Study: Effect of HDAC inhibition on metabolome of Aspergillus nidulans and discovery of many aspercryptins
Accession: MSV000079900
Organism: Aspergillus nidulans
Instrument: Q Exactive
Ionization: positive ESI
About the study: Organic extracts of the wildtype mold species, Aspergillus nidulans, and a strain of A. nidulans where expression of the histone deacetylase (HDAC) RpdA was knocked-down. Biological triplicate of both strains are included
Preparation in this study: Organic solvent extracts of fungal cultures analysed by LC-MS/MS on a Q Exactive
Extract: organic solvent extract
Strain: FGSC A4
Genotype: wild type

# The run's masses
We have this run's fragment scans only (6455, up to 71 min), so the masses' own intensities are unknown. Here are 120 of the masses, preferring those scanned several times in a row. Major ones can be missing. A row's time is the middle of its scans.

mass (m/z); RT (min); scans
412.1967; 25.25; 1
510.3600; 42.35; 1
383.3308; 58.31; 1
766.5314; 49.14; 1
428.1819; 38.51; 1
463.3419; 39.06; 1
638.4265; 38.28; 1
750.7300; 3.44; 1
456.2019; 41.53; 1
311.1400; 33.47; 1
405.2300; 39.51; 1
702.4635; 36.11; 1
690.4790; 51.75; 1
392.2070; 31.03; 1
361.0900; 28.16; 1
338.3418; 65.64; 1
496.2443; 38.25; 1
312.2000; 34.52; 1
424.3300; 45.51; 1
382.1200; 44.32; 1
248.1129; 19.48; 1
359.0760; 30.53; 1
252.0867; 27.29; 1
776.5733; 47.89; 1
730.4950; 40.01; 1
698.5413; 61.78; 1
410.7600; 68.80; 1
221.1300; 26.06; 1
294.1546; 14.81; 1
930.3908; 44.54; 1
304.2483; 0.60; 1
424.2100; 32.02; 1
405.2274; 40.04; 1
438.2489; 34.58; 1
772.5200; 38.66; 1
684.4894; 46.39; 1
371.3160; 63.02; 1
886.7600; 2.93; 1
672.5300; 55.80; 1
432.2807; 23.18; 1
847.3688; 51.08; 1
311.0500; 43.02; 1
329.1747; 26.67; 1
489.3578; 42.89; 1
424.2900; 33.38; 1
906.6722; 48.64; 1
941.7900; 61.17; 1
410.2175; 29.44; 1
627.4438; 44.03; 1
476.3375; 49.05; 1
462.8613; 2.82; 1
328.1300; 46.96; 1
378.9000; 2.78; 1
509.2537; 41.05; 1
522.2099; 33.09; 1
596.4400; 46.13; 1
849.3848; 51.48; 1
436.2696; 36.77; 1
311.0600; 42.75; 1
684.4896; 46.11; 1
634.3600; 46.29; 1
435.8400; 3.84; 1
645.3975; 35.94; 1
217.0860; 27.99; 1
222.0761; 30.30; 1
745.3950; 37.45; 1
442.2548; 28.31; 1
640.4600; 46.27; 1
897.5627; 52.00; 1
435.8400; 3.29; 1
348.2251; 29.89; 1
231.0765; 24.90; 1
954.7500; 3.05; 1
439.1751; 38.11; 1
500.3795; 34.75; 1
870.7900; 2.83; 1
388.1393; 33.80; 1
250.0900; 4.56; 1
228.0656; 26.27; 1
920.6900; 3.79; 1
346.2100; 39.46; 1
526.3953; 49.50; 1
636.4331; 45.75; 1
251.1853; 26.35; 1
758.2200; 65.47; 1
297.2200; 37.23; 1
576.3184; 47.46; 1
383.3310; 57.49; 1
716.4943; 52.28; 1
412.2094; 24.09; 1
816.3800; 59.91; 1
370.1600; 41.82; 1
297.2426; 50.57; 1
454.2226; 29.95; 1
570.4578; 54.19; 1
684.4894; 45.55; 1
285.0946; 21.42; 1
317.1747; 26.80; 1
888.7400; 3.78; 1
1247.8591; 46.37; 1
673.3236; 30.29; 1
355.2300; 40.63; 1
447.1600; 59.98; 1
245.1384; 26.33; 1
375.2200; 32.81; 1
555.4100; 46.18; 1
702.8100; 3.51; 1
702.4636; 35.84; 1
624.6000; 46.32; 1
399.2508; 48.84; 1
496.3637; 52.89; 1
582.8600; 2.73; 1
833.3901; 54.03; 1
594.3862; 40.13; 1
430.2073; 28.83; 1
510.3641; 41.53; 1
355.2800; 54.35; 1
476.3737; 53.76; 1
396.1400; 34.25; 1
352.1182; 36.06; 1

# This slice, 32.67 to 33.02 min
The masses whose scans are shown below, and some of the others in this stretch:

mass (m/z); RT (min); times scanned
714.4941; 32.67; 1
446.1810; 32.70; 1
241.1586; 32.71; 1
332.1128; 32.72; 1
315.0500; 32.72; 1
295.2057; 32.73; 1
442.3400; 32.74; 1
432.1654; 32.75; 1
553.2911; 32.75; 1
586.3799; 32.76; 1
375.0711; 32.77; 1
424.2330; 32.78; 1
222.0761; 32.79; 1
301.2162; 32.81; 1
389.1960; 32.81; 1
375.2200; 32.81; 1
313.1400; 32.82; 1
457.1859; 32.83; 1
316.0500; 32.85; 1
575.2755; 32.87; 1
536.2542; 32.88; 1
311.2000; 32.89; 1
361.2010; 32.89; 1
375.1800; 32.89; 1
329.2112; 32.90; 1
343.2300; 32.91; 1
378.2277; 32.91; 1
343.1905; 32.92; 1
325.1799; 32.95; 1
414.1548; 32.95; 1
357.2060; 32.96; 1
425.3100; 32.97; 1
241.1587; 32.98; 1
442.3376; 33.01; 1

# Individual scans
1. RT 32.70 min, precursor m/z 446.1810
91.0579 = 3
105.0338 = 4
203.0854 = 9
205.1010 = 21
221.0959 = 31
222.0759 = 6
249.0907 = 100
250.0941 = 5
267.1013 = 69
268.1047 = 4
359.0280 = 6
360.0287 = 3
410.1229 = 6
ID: C23H28NO8+; most likely C23H24O8 as [M+NH4]+. No structure assigned. (p = 0.99).
Fragment ions:
267.1013 C17H15O3+ loss of C6H13NO5
249.0907 C17H13O2+ loss of C6H15NO6
222.0759 C11H12NO4+
221.0959 C16H13O+
205.1010 C16H13+
203.0854 C16H11+

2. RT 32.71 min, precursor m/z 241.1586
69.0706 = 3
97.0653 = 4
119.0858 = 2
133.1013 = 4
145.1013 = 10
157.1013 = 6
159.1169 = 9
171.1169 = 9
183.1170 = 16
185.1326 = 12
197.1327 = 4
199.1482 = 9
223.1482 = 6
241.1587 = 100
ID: Composition C17H21O+; not identified further. (p = 0.99).
Fragment ions:
241.1587 C17H21O+ precursor
223.1482 C17H19+ loss of H2O
199.1482 C15H19+ loss of C2H2O
197.1327 C15H17+ loss of C2H4O
185.1326 C14H17+ loss of C3H4O
183.1170 C14H15+ loss of C3H6O
171.1169 C13H15+ loss of C4H6O
159.1169 C12H15+ loss of C5H6O
157.1013 C12H13+ loss of C5H8O
145.1013 C11H13+ loss of C6H8O
133.1013 C10H13+ loss of C7H8O
119.0858 C9H11+ loss of C8H10O
97.0653 C6H9O+ loss of C11H12
69.0706 C5H9+ loss of C12H12O

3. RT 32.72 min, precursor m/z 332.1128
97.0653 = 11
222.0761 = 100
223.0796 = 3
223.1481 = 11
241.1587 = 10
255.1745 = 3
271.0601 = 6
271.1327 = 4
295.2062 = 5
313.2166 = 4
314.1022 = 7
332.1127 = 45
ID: C17H18NO6+; most likely C17H17NO6 as [M+H]+. No structure assigned. (p = 0.82).
Fragment ions:
332.1127 C17H18NO6+ precursor
314.1022 C17H16NO5+ loss of H2O
271.0601 C15H11O5+ loss of C2H7NO
222.0761 C11H12NO4+ loss of C6H6O2
97.0653 C6H9O+

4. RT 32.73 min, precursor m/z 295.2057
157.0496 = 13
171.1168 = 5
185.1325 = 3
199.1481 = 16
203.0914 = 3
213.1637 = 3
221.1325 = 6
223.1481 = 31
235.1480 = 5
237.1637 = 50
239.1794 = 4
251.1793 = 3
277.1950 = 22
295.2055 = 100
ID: Ion formula probably C21H27O+. (p = 0.82).
Fragment ions:
295.2055 C21H27O+ precursor
277.1950 C21H25+ loss of H2O
251.1793 C19H23+ loss of C2H4O
239.1794 C18H23+ loss of C3H4O
237.1637 C18H21+ loss of C3H6O
235.1480 C18H19+ loss of C3H8O
223.1481 C17H19+ loss of C4H8O
221.1325 C17H17+ loss of C4H10O
213.1637 C16H21+ loss of C5H6O
199.1481 C15H19+ loss of C6H8O
185.1325 C14H17+ loss of C7H10O
171.1168 C13H15+ loss of C8H12O

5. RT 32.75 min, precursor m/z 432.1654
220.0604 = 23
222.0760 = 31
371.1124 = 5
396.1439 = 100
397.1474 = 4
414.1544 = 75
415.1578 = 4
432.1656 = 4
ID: C22H26NO8+; most likely C22H25NO8 as [M+H]+. No structure assigned. (p = 0.86).
Fragment ions:
432.1656 C22H26NO8+ precursor
414.1544 C22H24NO7+ loss of H2O
396.1439 C22H22NO6+ loss of 2 H2O
371.1124 C20H19O7+ loss of C2H7NO
222.0760 C11H12NO4+
220.0604 C11H10NO4+

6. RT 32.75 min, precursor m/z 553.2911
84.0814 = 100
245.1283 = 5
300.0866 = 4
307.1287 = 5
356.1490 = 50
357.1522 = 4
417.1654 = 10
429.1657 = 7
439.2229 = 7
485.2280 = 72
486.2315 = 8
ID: Formula candidates: C31H41N2O7+ 0.30. Neutral losses: C5H8 to 485.2280. Fragments with one fitting formula: 84.0814 C5H10N+.

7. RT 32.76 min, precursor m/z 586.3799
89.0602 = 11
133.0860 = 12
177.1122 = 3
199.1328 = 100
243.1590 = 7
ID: C27H56NO12+; most likely C27H52O12 as [M+NH4]+. No structure assigned. (p = 0.80).
Fragment ions:
243.1590 C13H23O4+
199.1328 C11H19O3+
133.0860 C6H13O3+
89.0602 C4H9O2+

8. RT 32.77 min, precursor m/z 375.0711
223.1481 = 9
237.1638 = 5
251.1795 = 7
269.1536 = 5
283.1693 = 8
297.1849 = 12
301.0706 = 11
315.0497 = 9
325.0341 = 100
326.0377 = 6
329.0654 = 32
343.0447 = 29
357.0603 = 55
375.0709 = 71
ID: C18H15O9+; most likely C18H14O9 as [M+H]+. No structure assigned. (p = 0.94).
Fragment ions:
375.0709 C18H15O9+ precursor
357.0603 C18H13O8+ loss of H2O
343.0447 C17H11O8+ loss of CH4O
329.0654 C17H13O7+ loss of CH2O2
325.0341 C17H9O7+
315.0497 C16H11O7+ loss of C2H4O2
301.0706 C16H13O6+ loss of C2H2O3

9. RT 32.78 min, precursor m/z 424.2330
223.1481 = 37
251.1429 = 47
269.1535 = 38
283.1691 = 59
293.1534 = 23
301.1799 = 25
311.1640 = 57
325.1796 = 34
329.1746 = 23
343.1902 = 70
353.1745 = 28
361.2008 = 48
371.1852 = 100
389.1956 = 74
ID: C22H34NO7+; most likely C22H30O7 as [M+NH4]+. No structure assigned. (p = 0.98).
Fragment ions:
389.1956 C22H29O6+ loss of H2O + NH3
371.1852 C22H27O5+ loss of 2 H2O + NH3
361.2008 C21H29O5+ loss of CH5NO2
353.1745 C22H25O4+
343.1902 C21H27O4+
329.1746 C20H25O4+
325.1796 C21H25O3+
311.1640 C20H23O3+
301.1799 C19H25O3+ loss of C3H9NO4
293.1534 C20H21O2+
283.1691 C19H23O2+
223.1481 C17H19+
Candidates for C22H30O7 [M+NH4]+, with the chance of each:
C=C1CC23CC1(O)CCC2C1(C=O)CC(O)CC(C)(C(=O)OC)C1C3C(=O)OC 18%
C=C1C(O)C23CC1(O)CCC2C1(C=O)CCCC(C)(C(=O)OC)C1C3C(=O)OC 5%
C=C1CC23CC1(O)C(O)CC2C1(C=O)CCCC(C)(C(=O)OC)C1C3C(=O)OC 5%
C=C1CC23CC1(O)CCC2C1(C=O)CCC(O)C(C)(C(=O)OC)C1C3C(=O)OC 4%
something else 68%

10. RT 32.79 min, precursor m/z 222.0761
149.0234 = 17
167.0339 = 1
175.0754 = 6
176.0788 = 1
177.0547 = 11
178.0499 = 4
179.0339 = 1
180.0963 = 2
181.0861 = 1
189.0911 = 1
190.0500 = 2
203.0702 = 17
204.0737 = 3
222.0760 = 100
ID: Ion formula probably C11H12NO4+. (p = 0.65).
Fragment ions:
222.0760 C11H12NO4+ precursor
190.0500 C10H8NO3+ loss of CH4O
179.0339 C9H7O4+ loss of C2H5N
178.0499 C9H8NO3+ loss of C2H4O
177.0547 C10H9O3+ loss of CH3NO
167.0339 C8H7O4+ loss of C3H5N
149.0234 C8H5O3+ loss of C3H7NO

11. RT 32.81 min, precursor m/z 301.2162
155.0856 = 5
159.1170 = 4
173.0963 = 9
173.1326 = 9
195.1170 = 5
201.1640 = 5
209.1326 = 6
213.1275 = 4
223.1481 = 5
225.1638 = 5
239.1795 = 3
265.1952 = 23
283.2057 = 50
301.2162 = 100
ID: Composition C20H29O2+; not identified further. (p = 1.00).
Fragment ions:
301.2162 C20H29O2+ precursor
283.2057 C20H27O+ loss of H2O
265.1952 C20H25+ loss of 2 H2O
239.1795 C18H23+ loss of C2H6O2
225.1638 C17H21+ loss of C3H8O2
223.1481 C17H19+
213.1275 C15H17O+ loss of C5H12O
201.1640 C15H21+ loss of C5H8O2
173.1326 C13H17+ loss of C7H12O2
173.0963 C12H13O+ loss of C8H16O
159.1170 C12H15+ loss of C8H14O2
155.0856 C12H11+ loss of C8H18O2

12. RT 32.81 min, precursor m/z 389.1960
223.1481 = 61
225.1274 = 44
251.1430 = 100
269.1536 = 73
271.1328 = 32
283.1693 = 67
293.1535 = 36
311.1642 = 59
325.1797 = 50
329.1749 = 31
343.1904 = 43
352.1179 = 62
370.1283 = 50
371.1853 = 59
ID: Composition C22H29O6+; not identified further. (p = 1.00). Likely class: Prenol lipids. Possibly formed in the source.
Fragment ions:
371.1853 C22H27O5+ loss of H2O
343.1904 C21H27O4+ loss of CH2O2
329.1749 C20H25O4+ loss of C2H4O2
325.1797 C21H25O3+ loss of CH2O2 + H2O
311.1642 C20H23O3+ loss of C2H6O3
293.1535 C20H21O2+
283.1693 C19H23O2+ loss of C3H6O4
271.1328 C17H19O3+ loss of C5H10O3
269.1536 C18H21O2+ loss of C4H8O4
251.1430 C18H19O+ loss of C4H10O5
225.1274 C16H17O+ loss of C6H12O5
223.1481 C17H19+ loss of C5H10O6

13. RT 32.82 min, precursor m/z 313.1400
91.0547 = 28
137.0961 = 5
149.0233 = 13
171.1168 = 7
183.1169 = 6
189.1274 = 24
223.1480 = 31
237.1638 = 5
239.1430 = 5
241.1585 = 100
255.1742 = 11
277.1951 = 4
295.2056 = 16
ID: Fragments with one fitting formula: 171.1168 C13H15+, 91.0547 C7H7+.

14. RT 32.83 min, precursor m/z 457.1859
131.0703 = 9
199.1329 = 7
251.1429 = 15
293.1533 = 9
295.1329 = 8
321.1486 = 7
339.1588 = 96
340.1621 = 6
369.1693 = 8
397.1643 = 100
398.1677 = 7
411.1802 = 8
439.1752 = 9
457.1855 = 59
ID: Composition C25H29O8+; not identified further. (p = 0.99).
Fragment ions:
457.1855 C25H29O8+ precursor
439.1752 C25H27O7+ loss of H2O
411.1802 C24H27O6+ loss of CH2O2
397.1643 C23H25O6+ loss of C2H4O2
369.1693 C22H25O5+ loss of C3H4O3
339.1588 C21H23O4+ loss of C4H6O4
321.1486 C21H21O3+ loss of C4H8O5
295.1329 C19H19O3+ loss of C6H10O5
293.1533 C20H21O2+ loss of C5H8O6
251.1429 C18H19O+
199.1329 C11H19O3+
131.0703 C6H11O3+

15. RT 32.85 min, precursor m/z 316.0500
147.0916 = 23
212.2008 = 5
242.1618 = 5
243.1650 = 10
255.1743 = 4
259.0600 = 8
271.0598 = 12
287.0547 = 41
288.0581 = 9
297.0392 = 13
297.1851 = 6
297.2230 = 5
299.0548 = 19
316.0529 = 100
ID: Unknown.

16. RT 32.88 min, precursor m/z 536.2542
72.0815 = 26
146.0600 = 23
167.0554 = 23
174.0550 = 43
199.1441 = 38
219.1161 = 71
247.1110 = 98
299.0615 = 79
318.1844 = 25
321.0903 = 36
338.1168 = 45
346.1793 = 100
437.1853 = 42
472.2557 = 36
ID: Fragments with one fitting formula: 72.0815 C4H10N+.

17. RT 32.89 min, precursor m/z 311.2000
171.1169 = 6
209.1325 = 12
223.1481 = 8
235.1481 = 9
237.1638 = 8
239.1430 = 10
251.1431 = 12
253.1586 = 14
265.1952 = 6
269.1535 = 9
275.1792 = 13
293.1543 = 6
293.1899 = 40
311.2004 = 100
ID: Composition C21H27O2+; not identified further. (p = 1.00).
Fragment ions:
311.2004 C21H27O2+ precursor
293.1899 C21H25O+ loss of H2O
275.1792 C21H23+ loss of 2 H2O
269.1535 C18H21O2+ loss of C3H6
265.1952 C20H25+ loss of CH2O2
253.1586 C18H21O+ loss of C3H6O
251.1431 C18H19O+ loss of C3H8O
239.1430 C17H19O+ loss of C4H8O
237.1638 C18H21+ loss of C3H6O2
235.1481 C18H19+ loss of C3H8O2
223.1481 C17H19+ loss of C4H8O2
209.1325 C16H17+ loss of C5H10O2
171.1169 C13H15+ loss of C8H12O2

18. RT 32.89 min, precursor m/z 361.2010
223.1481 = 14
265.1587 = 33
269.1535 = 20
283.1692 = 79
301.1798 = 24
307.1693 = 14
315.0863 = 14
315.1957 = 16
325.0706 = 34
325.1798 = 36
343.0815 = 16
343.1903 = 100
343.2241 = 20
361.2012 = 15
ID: Composition C21H29O5+; not identified further. (p = 0.99).
Fragment ions:
361.2012 C21H29O5+ precursor
343.1903 C21H27O4+ loss of H2O
325.1798 C21H25O3+ loss of 2 H2O
315.1957 C20H27O3+ loss of CH2O2
307.1693 C21H23O2+ loss of 3 H2O
301.1798 C19H25O3+ loss of C2H4O2
283.1692 C19H23O2+ loss of C2H6O3
269.1535 C18H21O2+ loss of C3H8O3
265.1587 C19H21O+
223.1481 C17H19+ loss of C4H10O5

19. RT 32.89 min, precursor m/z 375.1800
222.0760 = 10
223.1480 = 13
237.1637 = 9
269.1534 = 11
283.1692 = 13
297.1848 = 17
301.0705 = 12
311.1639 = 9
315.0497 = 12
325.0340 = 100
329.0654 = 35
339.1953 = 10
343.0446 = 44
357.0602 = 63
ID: Ion formula probably C21H27O6+. Some main peaks are unassigned, so the spectrum may be mixed.

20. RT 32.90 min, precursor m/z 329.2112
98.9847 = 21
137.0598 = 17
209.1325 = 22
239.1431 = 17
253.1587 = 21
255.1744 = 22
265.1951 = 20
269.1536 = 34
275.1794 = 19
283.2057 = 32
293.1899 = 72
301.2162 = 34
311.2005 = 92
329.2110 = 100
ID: Composition C21H29O3+; not identified further. (p = 1.00).
Fragment ions:
329.2110 C21H29O3+ precursor
311.2005 C21H27O2+ loss of H2O
301.2162 C20H29O2+ loss of CO
293.1899 C21H25O+ loss of 2 H2O
283.2057 C20H27O+ loss of CH2O2
275.1794 C21H23+ loss of 3 H2O
269.1536 C18H21O2+ loss of C3H8O
265.1951 C20H25+ loss of CH2O2 + H2O
255.1744 C18H23O+ loss of C3H6O2
253.1587 C18H21O+ loss of C3H8O2
239.1431 C17H19O+ loss of C4H10O2
209.1325 C16H17+ loss of C5H12O3
137.0598 C8H9O2+ loss of C13H20O

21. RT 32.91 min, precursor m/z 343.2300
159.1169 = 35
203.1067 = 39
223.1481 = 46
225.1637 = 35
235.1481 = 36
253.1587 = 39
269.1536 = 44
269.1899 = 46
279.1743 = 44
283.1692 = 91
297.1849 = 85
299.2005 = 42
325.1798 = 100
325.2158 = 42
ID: Unassigned.

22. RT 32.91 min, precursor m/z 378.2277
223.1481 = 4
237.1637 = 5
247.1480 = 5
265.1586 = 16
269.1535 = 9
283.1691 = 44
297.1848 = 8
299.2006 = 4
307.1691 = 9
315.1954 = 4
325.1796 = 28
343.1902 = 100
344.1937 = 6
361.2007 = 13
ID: C21H32NO5+; most likely C21H28O5 as [M+NH4]+. No structure assigned. (p = 0.99).
Fragment ions:
361.2007 C21H29O5+ loss of NH3
343.1902 C21H27O4+ loss of H2O + NH3
325.1796 C21H25O3+ loss of 2 H2O + NH3
315.1954 C20H27O3+ loss of CH5NO2
307.1691 C21H23O2+
299.2006 C20H27O2+ loss of CH5NO3
297.1848 C20H25O2+
283.1691 C19H23O2+
269.1535 C18H21O2+
265.1586 C19H21O+
247.1480 C19H19+
237.1637 C18H21+
Candidates for C21H28O5 [M+NH4]+, with the chance of each:
CC(=O)C1CCC2(O)C3=CC(=O)C4CC(O)C(O)CC4(C)C3=CCC12C 4%
CC(=O)C1(O)CCC2C3CC4OC45CC(=O)CCC5(C)C3C(=O)CC21C 4%
CC(=O)C1CC(=O)C2(O)C3CCC4CC(=O)CCC4(C)C3CC(=O)C12C 4%
something else 88%

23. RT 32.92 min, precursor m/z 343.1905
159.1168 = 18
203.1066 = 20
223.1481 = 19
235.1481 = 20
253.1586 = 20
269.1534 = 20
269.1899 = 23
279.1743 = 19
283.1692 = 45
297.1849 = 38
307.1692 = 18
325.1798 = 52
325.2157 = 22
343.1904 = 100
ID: Composition C21H27O4+; not identified further. (p = 0.99).
Fragment ions:
343.1904 C21H27O4+ precursor
325.1798 C21H25O3+ loss of H2O
307.1692 C21H23O2+ loss of 2 H2O
297.1849 C20H25O2+ loss of CH2O2
283.1692 C19H23O2+ loss of C2H4O2
279.1743 C20H23O+ loss of CH2O2 + H2O
269.1899 C19H25O+ loss of C2H2O3
269.1534 C18H21O2+ loss of C3H6O2
253.1586 C18H21O+ loss of C3H6O3
235.1481 C18H19+ loss of C3H8O4
223.1481 C17H19+ loss of C4H8O4
203.1066 C13H15O2+ loss of C8H12O2
159.1168 C12H15+ loss of C9H12O4

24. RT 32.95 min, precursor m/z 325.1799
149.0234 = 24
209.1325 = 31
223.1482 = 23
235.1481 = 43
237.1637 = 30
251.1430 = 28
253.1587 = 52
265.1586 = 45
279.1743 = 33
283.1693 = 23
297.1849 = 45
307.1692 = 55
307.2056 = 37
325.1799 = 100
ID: Composition C21H25O3+; not identified further. (p = 0.97).
Fragment ions:
325.1799 C21H25O3+ precursor
307.1692 C21H23O2+ loss of H2O
297.1849 C20H25O2+ loss of CO
283.1693 C19H23O2+ loss of C2H2O
279.1743 C20H23O+ loss of CH2O2
265.1586 C19H21O+ loss of C2H4O2
253.1587 C18H21O+ loss of C3H4O2
251.1430 C18H19O+ loss of C3H6O2
237.1637 C18H21+ loss of C3H4O3
235.1481 C18H19+ loss of C3H6O3
223.1482 C17H19+ loss of C4H6O3
209.1325 C16H17+ loss of C5H8O3
149.0234 C8H5O3+ loss of C13H20

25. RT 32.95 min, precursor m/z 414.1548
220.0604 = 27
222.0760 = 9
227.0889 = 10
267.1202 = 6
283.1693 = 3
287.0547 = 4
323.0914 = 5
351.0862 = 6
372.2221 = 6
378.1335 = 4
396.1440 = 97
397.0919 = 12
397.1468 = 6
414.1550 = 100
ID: Composition C22H24NO7+; not identified further. (p = 0.93).
Fragment ions:
414.1550 C22H24NO7+ precursor
396.1440 C22H22NO6+ loss of H2O
351.0862 C20H15O6+
323.0914 C19H15O5+ loss of C3H9NO2
287.0547 C15H11O6+ loss of C7H13NO
222.0760 C11H12NO4+ loss of C11H12O3
220.0604 C11H10NO4+ loss of C11H14O3

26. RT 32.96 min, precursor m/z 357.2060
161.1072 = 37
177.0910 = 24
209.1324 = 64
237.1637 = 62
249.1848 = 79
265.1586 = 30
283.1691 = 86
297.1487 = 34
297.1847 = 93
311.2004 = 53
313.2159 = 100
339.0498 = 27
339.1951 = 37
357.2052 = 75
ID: Composition C22H29O4+; not identified further. (p = 0.99).
Fragment ions:
357.2052 C22H29O4+ precursor
339.1951 C22H27O3+ loss of H2O
313.2159 C21H29O2+ loss of CO2
311.2004 C21H27O2+ loss of CH2O2
297.1847 C20H25O2+ loss of C2H4O2
297.1487 C19H21O3+ loss of C3H8O
283.1691 C19H23O2+ loss of C3H6O2
265.1586 C19H21O+ loss of C3H8O3
249.1848 C16H25O2+ loss of C6H4O2
237.1637 C18H21+ loss of C4H8O4
209.1324 C16H17+ loss of C6H12O4
177.0910 C11H13O2+ loss of C11H16O2

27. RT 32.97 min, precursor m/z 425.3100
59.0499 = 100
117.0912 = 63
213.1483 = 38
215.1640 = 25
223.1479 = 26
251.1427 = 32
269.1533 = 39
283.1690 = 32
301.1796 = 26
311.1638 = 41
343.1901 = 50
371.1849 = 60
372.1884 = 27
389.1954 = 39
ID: [M+H]+ of C21H44O8, probably PPG (7), CC(O)COC(C)COC(C)COC(C)COC(C)COC(C)COC(C)CO. Some main peaks are unassigned, so the spectrum may be mixed.

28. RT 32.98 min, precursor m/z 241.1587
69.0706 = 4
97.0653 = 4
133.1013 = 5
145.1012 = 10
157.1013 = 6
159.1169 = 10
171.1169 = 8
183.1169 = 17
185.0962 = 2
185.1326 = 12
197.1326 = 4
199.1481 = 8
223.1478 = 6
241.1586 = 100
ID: Composition C17H21O+; not identified further. (p = 0.99).
Fragment ions:
241.1586 C17H21O+ precursor
223.1478 C17H19+ loss of H2O
199.1481 C15H19+ loss of C2H2O
197.1326 C15H17+ loss of C2H4O
185.1326 C14H17+ loss of C3H4O
185.0962 C13H13O+ loss of C4H8
183.1169 C14H15+ loss of C3H6O
171.1169 C13H15+ loss of C4H6O
159.1169 C12H15+ loss of C5H6O
157.1013 C12H13+ loss of C5H8O
145.1012 C11H13+ loss of C6H8O
133.1013 C10H13+ loss of C7H8O
97.0653 C6H9O+ loss of C11H12
69.0706 C5H9+ loss of C12H12O

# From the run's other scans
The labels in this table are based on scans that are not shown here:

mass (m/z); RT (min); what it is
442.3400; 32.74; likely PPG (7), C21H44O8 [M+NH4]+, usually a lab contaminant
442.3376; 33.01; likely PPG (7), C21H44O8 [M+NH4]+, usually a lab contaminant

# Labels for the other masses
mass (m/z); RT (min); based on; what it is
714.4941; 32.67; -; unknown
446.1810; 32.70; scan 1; probably C23H24O8 [M+NH4]+
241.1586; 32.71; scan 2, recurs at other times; C17H21O+ (perhaps background, or a peak's tail)
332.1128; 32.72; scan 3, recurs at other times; probably C17H17NO6 [M+H]+ (perhaps background, or a peak's tail)
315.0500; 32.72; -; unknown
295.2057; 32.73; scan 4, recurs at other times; tentatively C21H27O+ (perhaps background, or a peak's tail)
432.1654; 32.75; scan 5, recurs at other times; probably C22H25NO8 [M+H]+ (perhaps background, or a peak's tail)
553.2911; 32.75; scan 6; unknown
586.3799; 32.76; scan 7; probably C27H52O12 [M+NH4]+
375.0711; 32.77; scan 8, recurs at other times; probably C18H14O9 [M+H]+ (perhaps background, or a peak's tail)
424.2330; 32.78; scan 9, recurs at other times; probably C22H30O7 [M+NH4]+ (perhaps background, or a peak's tail)
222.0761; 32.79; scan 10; tentatively C11H12NO4+
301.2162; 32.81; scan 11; C20H29O2+
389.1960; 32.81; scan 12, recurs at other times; C22H29O6+ (perhaps background, or a peak's tail)
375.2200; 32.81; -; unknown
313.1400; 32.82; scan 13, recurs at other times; unknown (perhaps background, or a peak's tail)
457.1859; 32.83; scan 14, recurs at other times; C25H29O8+ (perhaps background, or a peak's tail)
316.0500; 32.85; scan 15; unknown
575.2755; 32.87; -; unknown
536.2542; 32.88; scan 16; unknown
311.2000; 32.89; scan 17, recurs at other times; C21H27O2+ (perhaps background, or a peak's tail)
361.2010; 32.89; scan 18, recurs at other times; C21H29O5+ (perhaps background, or a peak's tail)
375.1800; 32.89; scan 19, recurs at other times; tentatively C21H27O6+ (the spectrum may be mixed) (perhaps background, or a peak's tail)
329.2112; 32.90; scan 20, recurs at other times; C21H29O3+ (perhaps background, or a peak's tail)
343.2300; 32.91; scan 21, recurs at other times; unknown (perhaps background, or a peak's tail)
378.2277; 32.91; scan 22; probably C21H28O5 [M+NH4]+
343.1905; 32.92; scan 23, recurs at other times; C21H27O4+ (perhaps background, or a peak's tail)
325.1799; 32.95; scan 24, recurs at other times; C21H25O3+ (perhaps background, or a peak's tail)
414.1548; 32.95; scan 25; C22H24NO7+
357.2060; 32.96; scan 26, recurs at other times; C22H29O4+ (perhaps background, or a peak's tail)
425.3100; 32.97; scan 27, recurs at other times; likely PPG (7), C21H44O8 [M+H]+ (the spectrum may be mixed), usually a lab contaminant (perhaps background, or a peak's tail)
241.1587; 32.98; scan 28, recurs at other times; C17H21O+ (perhaps background, or a peak's tail)